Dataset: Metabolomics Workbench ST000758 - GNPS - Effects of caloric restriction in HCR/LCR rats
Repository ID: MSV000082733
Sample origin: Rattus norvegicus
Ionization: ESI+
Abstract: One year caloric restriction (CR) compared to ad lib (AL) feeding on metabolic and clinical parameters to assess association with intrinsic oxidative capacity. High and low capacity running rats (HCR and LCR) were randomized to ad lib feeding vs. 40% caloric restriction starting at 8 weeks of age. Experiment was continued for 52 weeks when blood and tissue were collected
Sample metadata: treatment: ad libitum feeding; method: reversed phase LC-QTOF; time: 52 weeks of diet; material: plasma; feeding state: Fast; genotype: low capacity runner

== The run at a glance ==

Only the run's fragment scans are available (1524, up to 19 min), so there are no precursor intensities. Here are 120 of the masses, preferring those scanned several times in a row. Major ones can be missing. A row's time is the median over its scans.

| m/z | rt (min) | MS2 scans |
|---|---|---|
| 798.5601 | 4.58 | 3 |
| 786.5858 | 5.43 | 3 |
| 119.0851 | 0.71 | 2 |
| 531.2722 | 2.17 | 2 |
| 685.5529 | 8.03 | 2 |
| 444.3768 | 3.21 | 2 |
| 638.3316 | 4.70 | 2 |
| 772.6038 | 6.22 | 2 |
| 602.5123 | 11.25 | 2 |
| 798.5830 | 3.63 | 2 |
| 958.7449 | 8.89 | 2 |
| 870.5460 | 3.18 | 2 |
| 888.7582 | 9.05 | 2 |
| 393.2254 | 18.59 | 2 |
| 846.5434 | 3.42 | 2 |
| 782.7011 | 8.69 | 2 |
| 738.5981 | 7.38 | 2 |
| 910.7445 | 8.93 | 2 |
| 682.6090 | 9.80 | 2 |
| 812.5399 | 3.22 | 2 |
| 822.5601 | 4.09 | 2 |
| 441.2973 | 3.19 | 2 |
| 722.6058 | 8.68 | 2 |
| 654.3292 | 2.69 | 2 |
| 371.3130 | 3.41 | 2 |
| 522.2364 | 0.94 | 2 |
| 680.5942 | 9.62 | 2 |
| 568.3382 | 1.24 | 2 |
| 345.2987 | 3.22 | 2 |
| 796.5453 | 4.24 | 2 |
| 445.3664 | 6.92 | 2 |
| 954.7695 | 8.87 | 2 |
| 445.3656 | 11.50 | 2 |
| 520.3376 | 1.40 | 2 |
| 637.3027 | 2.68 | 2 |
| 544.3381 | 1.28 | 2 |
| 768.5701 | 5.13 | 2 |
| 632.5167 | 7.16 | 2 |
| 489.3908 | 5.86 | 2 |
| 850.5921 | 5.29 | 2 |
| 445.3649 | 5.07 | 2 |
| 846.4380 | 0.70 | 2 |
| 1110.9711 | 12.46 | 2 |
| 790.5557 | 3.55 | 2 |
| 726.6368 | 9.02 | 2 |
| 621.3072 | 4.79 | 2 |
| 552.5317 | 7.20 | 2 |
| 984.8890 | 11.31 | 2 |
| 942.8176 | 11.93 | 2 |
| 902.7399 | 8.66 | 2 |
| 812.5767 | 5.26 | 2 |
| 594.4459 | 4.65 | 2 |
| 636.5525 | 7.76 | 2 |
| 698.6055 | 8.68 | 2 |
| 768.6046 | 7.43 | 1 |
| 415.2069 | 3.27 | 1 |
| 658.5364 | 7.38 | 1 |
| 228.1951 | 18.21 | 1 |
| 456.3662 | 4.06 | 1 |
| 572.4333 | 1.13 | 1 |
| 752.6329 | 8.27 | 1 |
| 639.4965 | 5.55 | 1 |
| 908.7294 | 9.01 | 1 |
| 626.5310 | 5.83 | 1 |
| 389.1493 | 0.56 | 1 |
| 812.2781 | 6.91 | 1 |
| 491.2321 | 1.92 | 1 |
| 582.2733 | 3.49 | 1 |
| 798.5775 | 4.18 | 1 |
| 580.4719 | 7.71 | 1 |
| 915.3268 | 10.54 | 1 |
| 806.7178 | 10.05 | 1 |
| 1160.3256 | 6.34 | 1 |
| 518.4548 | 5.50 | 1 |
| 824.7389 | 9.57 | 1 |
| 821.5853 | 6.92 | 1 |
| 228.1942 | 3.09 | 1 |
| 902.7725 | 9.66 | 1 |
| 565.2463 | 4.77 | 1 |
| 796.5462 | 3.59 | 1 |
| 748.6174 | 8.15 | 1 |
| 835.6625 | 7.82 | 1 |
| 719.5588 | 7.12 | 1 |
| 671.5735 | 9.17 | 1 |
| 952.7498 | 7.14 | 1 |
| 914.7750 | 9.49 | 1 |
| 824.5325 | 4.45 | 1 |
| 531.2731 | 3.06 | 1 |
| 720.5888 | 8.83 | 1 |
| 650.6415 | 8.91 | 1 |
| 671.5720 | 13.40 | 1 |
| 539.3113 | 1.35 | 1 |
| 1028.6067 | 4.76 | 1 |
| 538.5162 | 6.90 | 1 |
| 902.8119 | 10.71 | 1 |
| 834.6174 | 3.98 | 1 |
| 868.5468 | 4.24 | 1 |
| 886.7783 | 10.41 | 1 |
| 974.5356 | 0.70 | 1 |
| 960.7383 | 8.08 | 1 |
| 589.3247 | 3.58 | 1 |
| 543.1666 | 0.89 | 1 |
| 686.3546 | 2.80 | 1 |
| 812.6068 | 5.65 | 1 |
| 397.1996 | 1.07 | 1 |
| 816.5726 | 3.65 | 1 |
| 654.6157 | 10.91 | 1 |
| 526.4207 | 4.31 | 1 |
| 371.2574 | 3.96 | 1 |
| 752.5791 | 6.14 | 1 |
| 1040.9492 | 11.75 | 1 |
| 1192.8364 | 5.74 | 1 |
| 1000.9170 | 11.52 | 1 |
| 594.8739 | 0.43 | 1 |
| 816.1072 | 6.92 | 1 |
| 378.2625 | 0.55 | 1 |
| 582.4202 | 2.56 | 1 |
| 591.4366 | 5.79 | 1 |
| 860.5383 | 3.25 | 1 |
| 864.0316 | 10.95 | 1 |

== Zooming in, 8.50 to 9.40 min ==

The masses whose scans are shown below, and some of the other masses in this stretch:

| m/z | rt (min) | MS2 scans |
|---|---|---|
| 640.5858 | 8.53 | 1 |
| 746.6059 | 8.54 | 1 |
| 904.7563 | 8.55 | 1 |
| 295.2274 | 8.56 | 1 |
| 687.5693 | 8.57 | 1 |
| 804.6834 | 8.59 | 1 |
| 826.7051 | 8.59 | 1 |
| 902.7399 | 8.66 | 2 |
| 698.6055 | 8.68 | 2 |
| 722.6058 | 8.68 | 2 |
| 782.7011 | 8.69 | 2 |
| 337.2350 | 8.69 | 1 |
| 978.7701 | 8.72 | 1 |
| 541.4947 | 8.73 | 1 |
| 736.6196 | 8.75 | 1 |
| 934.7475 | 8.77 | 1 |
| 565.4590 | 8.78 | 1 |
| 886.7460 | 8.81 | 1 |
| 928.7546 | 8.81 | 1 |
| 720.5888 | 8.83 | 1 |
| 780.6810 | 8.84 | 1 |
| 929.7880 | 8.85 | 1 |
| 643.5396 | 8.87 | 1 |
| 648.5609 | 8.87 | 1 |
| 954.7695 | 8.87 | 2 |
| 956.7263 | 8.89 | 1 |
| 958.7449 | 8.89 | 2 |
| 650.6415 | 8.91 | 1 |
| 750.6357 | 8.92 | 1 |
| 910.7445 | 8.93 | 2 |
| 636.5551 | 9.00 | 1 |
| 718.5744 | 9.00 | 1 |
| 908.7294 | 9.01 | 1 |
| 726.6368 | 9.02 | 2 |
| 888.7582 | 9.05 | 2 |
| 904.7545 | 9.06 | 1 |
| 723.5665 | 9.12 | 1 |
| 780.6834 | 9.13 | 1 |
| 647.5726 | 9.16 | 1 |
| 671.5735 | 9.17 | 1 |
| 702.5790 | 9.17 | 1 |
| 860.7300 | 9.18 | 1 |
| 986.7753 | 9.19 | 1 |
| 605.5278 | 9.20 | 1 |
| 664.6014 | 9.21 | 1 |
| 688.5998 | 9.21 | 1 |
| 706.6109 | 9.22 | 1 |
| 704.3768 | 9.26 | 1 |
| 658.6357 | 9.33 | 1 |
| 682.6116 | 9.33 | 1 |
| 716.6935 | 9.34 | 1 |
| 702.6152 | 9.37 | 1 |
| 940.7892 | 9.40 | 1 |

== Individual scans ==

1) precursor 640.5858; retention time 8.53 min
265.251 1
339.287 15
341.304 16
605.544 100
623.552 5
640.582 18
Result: Composition C39H78NO5+; not identified further.

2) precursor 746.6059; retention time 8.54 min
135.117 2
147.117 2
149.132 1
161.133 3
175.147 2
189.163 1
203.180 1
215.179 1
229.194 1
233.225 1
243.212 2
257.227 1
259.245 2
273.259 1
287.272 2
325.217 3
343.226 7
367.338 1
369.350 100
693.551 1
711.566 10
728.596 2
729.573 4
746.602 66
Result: Probably CE 22:6;O2, C49H76O4, as [M+NH4]+.
Peak assignments:
  343.226 C22H31O3+
  369.350 C27H45+
  711.566 C49H75O3+ (loss of H2O + NH3)
  746.602 C49H80NO4+ precursor

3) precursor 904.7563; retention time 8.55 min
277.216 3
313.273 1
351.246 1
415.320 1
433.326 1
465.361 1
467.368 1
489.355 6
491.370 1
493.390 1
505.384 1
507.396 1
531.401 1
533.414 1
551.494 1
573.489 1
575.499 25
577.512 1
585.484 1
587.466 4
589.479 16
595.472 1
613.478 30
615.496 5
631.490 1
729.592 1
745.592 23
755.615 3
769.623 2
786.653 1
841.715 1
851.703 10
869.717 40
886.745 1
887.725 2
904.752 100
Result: Formula: undetermined. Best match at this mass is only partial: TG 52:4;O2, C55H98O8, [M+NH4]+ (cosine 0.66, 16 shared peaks).

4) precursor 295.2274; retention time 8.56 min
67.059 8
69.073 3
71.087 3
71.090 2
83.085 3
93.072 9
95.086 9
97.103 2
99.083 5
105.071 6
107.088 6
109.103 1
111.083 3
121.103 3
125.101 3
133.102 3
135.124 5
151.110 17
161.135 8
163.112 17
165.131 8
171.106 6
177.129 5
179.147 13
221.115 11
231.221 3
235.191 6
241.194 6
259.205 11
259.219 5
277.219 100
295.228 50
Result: Ion C18H31O3+, likely [M+H]+ of C18H30O3; structure open.

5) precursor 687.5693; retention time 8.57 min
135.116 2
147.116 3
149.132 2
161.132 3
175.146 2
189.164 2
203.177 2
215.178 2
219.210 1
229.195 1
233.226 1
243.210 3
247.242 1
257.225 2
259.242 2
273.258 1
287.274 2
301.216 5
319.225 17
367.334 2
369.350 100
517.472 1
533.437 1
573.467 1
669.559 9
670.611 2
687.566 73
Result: Tentatively the lipid CE 20:4;O2 (C47H76O4, [M+H-H2O]+). Another ion of the same compound would help confirm this.
Peak assignments:
  301.216 C20H29O2+
  319.225 C20H31O3+
  369.350 C27H45+
  669.559 C47H73O2+ (loss of H2O)
  687.566 C47H75O3+ precursor

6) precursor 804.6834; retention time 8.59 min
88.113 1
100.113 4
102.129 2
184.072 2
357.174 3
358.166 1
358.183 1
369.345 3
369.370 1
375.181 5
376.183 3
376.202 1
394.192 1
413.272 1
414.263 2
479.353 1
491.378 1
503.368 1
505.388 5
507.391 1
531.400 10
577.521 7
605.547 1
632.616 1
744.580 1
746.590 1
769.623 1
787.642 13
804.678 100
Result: Low-mass fragments fit 102.129 C6H16N+, 100.113 C6H14N+, 88.113 C5H14N+. Formula: undetermined. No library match.

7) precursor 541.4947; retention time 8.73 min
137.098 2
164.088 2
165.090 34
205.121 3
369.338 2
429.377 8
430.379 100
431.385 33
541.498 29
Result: Ranked ion formulas (unconfirmed): C37H65O2+, score 0.81; C32H65N2O4+, score 0.14. If right, neutral C37H64O2, [M+H]+. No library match.

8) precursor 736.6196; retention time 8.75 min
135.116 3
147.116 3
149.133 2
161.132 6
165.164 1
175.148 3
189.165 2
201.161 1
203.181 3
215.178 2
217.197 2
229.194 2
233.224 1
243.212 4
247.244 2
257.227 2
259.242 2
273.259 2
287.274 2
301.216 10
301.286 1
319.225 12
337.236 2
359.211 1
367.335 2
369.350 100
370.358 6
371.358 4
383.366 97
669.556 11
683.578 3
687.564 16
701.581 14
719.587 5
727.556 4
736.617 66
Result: Low-mass fragments fit 161.132 C12H17+. Ranked ion formulas (unconfirmed): C41H87NO7P+, score 0.22. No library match.

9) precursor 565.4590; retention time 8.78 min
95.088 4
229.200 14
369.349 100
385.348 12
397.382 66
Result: Ion formula probably C38H61O3+. Likely class: Steroids and steroid derivatives.
Peak assignments:
  369.349 C27H45+ (loss of C11H16O3)
  385.348 C27H45O+ (loss of C11H16O2)
  397.382 C29H49+ (loss of C9H12O3)

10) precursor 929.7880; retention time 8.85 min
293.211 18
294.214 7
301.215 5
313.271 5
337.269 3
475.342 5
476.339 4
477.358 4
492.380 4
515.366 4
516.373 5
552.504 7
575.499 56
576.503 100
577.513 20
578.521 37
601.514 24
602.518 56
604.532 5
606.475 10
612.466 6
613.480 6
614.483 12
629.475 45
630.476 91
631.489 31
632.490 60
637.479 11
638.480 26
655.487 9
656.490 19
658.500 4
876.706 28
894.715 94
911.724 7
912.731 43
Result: Ion formula probably C57H105N2O7+. Another ion of the same compound would help confirm this.
Peak assignments:
  293.211 C18H29O3+
  301.215 C20H29O2+
  475.342 C29H47O5+
  576.503 C36H66NO4+
  577.513 C32H69N2O6+
  578.521 C39H66N2O+•
  601.514 C34H69N2O6+
  602.518 C38H68NO4+
  604.532 C38H70NO4+
  606.475 C36H64NO6+
  629.475 C39H65O6+
  630.476 C38H64NO6+
  631.489 C39H67O6+
  632.490 C38H66NO6+
  637.479 C36H65N2O7+

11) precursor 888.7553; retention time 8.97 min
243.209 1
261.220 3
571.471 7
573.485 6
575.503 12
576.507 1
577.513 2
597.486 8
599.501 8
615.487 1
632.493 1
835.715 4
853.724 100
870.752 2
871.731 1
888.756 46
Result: Ion C55H102NO7+, likely [M+NH4]+ of C55H98O7; structure open. Likely class: Glycerolipids.
Peak assignments:
  571.471 C37H63O4+
  573.485 C37H65O4+
  575.503 C37H67O4+
  599.501 C39H67O4+
  853.724 C55H97O6+ (loss of H2O + NH3)
  888.756 C55H102NO7+ precursor

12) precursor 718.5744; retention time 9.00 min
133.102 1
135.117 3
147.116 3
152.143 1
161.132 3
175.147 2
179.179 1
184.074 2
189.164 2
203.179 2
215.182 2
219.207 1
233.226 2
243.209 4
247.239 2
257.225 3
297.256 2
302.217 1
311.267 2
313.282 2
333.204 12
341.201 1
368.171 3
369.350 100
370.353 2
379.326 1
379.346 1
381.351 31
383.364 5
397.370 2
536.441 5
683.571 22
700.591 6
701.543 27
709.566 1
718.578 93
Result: Ion C47H76NO4+, likely [M+NH4]+ of C47H72O4; structure open. Likely class: Steroids and steroid derivatives. This scan alone may not settle the call.
Ranked candidates for C47H72O4 [M+NH4]+:
  0.12 CCCCC1CCC(c2ccc(OC(=O)CCC(=O)OC3CCC4(C)C(=CCC5C4CCC4(C)C(C(C)CCCC(C)C)CCC54)C3)cc2)CC1
  0.04 CC(C)CCCC(C)C1CCC2C3CC=C4CC(OC(=O)CCCC=CCC5C=CC(=O)C5=CC=CCCCCCO)CCC4(C)C3CCC12C (in silico)
  0.84 other
Peak assignments:
  333.204 C20H29O4+
  369.350 C27H45+
  381.351 C28H45+
  718.578 C47H76NO4+ precursor

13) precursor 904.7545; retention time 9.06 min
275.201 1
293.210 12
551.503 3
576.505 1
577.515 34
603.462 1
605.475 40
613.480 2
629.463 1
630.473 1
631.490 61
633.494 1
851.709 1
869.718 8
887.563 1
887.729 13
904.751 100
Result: Level 3: C55H98O8 | [M+NH4]+ | TG 52:4;O2 or isomer. Compound class: triacylglycerol.
Peak assignments:
  293.210 C18H29O3+
  577.515 C37H69O4+
  603.462 C37H63O6+
  605.475 C37H65O6+
  631.490 C39H67O6+
  887.729 C55H99O8+ (loss of NH3)
  904.751 C55H102NO8+ precursor

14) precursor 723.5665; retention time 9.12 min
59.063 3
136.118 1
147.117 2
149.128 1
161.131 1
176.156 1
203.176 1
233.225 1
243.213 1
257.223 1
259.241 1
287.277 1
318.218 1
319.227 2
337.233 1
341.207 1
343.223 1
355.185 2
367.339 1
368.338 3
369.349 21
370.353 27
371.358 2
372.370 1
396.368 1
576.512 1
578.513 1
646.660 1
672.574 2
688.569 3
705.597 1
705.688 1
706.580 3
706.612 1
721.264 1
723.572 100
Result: Composition C48H76NaO3+; not identified further. Another ion of the same compound would help confirm this.

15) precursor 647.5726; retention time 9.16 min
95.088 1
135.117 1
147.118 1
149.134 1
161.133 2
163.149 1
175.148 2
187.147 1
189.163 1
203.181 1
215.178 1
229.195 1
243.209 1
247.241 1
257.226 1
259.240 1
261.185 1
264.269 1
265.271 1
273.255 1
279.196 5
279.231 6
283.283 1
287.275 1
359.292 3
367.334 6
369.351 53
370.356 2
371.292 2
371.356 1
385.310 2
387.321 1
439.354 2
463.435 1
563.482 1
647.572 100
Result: Probably CE 18:3, C45H74O2, as [M+H]+.
Peak assignments:
  279.231 C18H31O2+
  359.292 C24H39O2+
  367.334 C27H43+
  369.351 C27H45+
  647.572 C45H75O2+ precursor

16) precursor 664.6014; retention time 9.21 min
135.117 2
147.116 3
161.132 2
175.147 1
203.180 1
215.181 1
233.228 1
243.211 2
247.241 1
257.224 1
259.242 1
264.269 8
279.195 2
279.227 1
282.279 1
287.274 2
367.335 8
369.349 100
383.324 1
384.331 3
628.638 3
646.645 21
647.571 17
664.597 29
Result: Comes out with scan 15, and together they fit one molecule, C45H74O2, as [M+H]+ there and [M+NH4]+ here. cholesteryl ester; CE 18:3; C45H74O2; [M+NH4]+.
Peak assignments:
  264.269 C18H34N+
  367.335 C27H43+
  369.349 C27H45+
  664.597 C45H78NO2+ precursor

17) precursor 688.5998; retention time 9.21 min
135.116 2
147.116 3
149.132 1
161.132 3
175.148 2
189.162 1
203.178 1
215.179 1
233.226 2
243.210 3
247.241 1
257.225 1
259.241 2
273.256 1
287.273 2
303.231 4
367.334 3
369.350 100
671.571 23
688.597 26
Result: [M+NH4]+ of CE 20:5, C47H74O2 (rule-based lipid annotation).
Peak assignments:
  369.350 C27H45+
  688.597 C47H78NO2+ precursor

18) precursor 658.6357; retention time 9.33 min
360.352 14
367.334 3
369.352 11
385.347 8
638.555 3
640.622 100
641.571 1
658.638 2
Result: Ranked ion formulas (unconfirmed): C40H84NO5+, score 0.38. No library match.

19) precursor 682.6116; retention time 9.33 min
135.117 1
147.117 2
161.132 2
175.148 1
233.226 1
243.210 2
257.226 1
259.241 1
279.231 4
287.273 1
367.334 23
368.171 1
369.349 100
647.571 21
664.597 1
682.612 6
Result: [M+NH4]+ of CE 18:2;O, C45H76O3.
Peak assignments:
  367.334 C27H43+
  369.349 C27H45+
  682.612 C45H80NO3+ precursor

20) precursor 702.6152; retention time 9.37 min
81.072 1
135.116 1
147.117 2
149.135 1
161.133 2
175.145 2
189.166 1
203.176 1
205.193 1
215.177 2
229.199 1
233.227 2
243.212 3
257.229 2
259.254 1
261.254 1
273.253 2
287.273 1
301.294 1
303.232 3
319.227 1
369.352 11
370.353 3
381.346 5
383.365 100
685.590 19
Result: SE 28:1/20:5, CCC=CCC=CCC=CCC=CCC=CCCCC(=O)OC1CCC2(C)C(=CCC3C2CCC2(C)C(C(C)CCC(C)C(C)C)CCC32)C1 or a close isomer (C48H76O2, [M+NH4]+). Likely class: Steroids and steroid derivatives.
Ranked candidates for C48H76O2 [M+NH4]+:
  0.27 SE 28:1/20:5, CCC=CCC=CCC=CCC=CCC=CCCCC(=O)OC1CCC2(C)C(=CCC3C2CCC2(C)C(C(C)CCC(C)C(C)C)CCC32)C1
  0.73 other
Peak assignments:
  369.352 C27H45+
  383.365 C28H47+
  685.590 C48H77O2+ (loss of NH3)

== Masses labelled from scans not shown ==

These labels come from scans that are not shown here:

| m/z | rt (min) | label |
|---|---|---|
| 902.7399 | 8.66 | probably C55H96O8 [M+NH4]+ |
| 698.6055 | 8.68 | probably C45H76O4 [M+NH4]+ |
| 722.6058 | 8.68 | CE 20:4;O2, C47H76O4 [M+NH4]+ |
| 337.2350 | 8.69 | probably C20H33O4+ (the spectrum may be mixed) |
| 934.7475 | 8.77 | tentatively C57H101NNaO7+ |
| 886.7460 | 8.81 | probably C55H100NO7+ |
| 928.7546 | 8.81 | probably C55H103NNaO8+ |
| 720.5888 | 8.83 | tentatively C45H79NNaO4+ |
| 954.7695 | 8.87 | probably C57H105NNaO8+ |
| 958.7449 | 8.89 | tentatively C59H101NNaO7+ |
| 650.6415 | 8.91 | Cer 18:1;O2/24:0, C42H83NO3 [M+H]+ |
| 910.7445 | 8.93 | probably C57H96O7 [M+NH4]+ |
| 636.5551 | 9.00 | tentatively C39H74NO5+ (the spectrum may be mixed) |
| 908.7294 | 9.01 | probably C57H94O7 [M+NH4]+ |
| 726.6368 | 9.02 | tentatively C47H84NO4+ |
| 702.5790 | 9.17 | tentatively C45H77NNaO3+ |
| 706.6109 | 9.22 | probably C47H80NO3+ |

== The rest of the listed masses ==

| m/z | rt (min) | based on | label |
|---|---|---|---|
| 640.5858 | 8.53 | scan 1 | probably C39H78NO5+ |
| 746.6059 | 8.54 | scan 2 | likely CE 22:6;O2, C49H76O4 [M+NH4]+ |
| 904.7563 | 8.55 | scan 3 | not assigned |
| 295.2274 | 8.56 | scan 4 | probably C18H30O3 [M+H]+ |
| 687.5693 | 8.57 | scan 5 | tentatively CE 20:4;O2, C47H76O4 [M+H-H2O]+ |
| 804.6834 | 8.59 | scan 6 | not assigned |
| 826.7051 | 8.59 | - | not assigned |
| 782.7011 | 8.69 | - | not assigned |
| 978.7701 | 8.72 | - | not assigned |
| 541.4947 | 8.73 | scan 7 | not assigned |
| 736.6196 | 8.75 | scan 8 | not assigned |
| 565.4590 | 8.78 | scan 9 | tentatively C38H61O3+ |
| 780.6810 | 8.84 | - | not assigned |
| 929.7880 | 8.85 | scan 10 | tentatively C57H105N2O7+ |
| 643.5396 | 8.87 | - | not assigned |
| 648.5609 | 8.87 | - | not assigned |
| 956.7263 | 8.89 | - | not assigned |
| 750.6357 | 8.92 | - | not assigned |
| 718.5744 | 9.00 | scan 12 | probably C47H72O4 [M+NH4]+ |
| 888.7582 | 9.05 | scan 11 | probably C55H98O7 [M+NH4]+ |
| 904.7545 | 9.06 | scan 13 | tentatively TG 52:4;O2 or an isomer, C55H98O8 [M+NH4]+ |
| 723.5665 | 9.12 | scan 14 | probably C48H76NaO3+ |
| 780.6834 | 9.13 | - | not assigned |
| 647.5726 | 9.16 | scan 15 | likely CE 18:3, C45H74O2 [M+H]+ |
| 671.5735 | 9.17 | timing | probably [M+H]+ of the molecule that gives 688.5998 (CE 20:5) |
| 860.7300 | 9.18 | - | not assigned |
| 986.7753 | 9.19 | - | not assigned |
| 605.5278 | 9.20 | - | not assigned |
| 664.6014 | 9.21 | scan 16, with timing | probably [M+NH4]+ of the molecule that gives 647.5726 (likely CE 18:3) |
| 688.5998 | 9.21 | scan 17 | CE 20:5, C47H74O2 [M+NH4]+ |
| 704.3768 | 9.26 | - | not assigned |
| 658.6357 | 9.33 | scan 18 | not assigned |
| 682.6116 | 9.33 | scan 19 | CE 18:2;O, C45H76O3 [M+NH4]+ |
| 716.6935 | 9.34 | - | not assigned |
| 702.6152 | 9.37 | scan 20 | SE 28:1/20:5 or an isomer, C48H76O2 [M+NH4]+ |
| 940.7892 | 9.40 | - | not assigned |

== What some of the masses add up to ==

- At 9.16 min, 2 masses probably come from one molecule, likely CE 18:3 (C45H74O2): 647.5726 [M+H]+ and 664.6014 [M+NH4]+.
- At 9.21 min, 2 masses probably come from one molecule, CE 20:5 (C47H74O2): 688.5998 [M+NH4]+ and 671.5735 [M+H]+.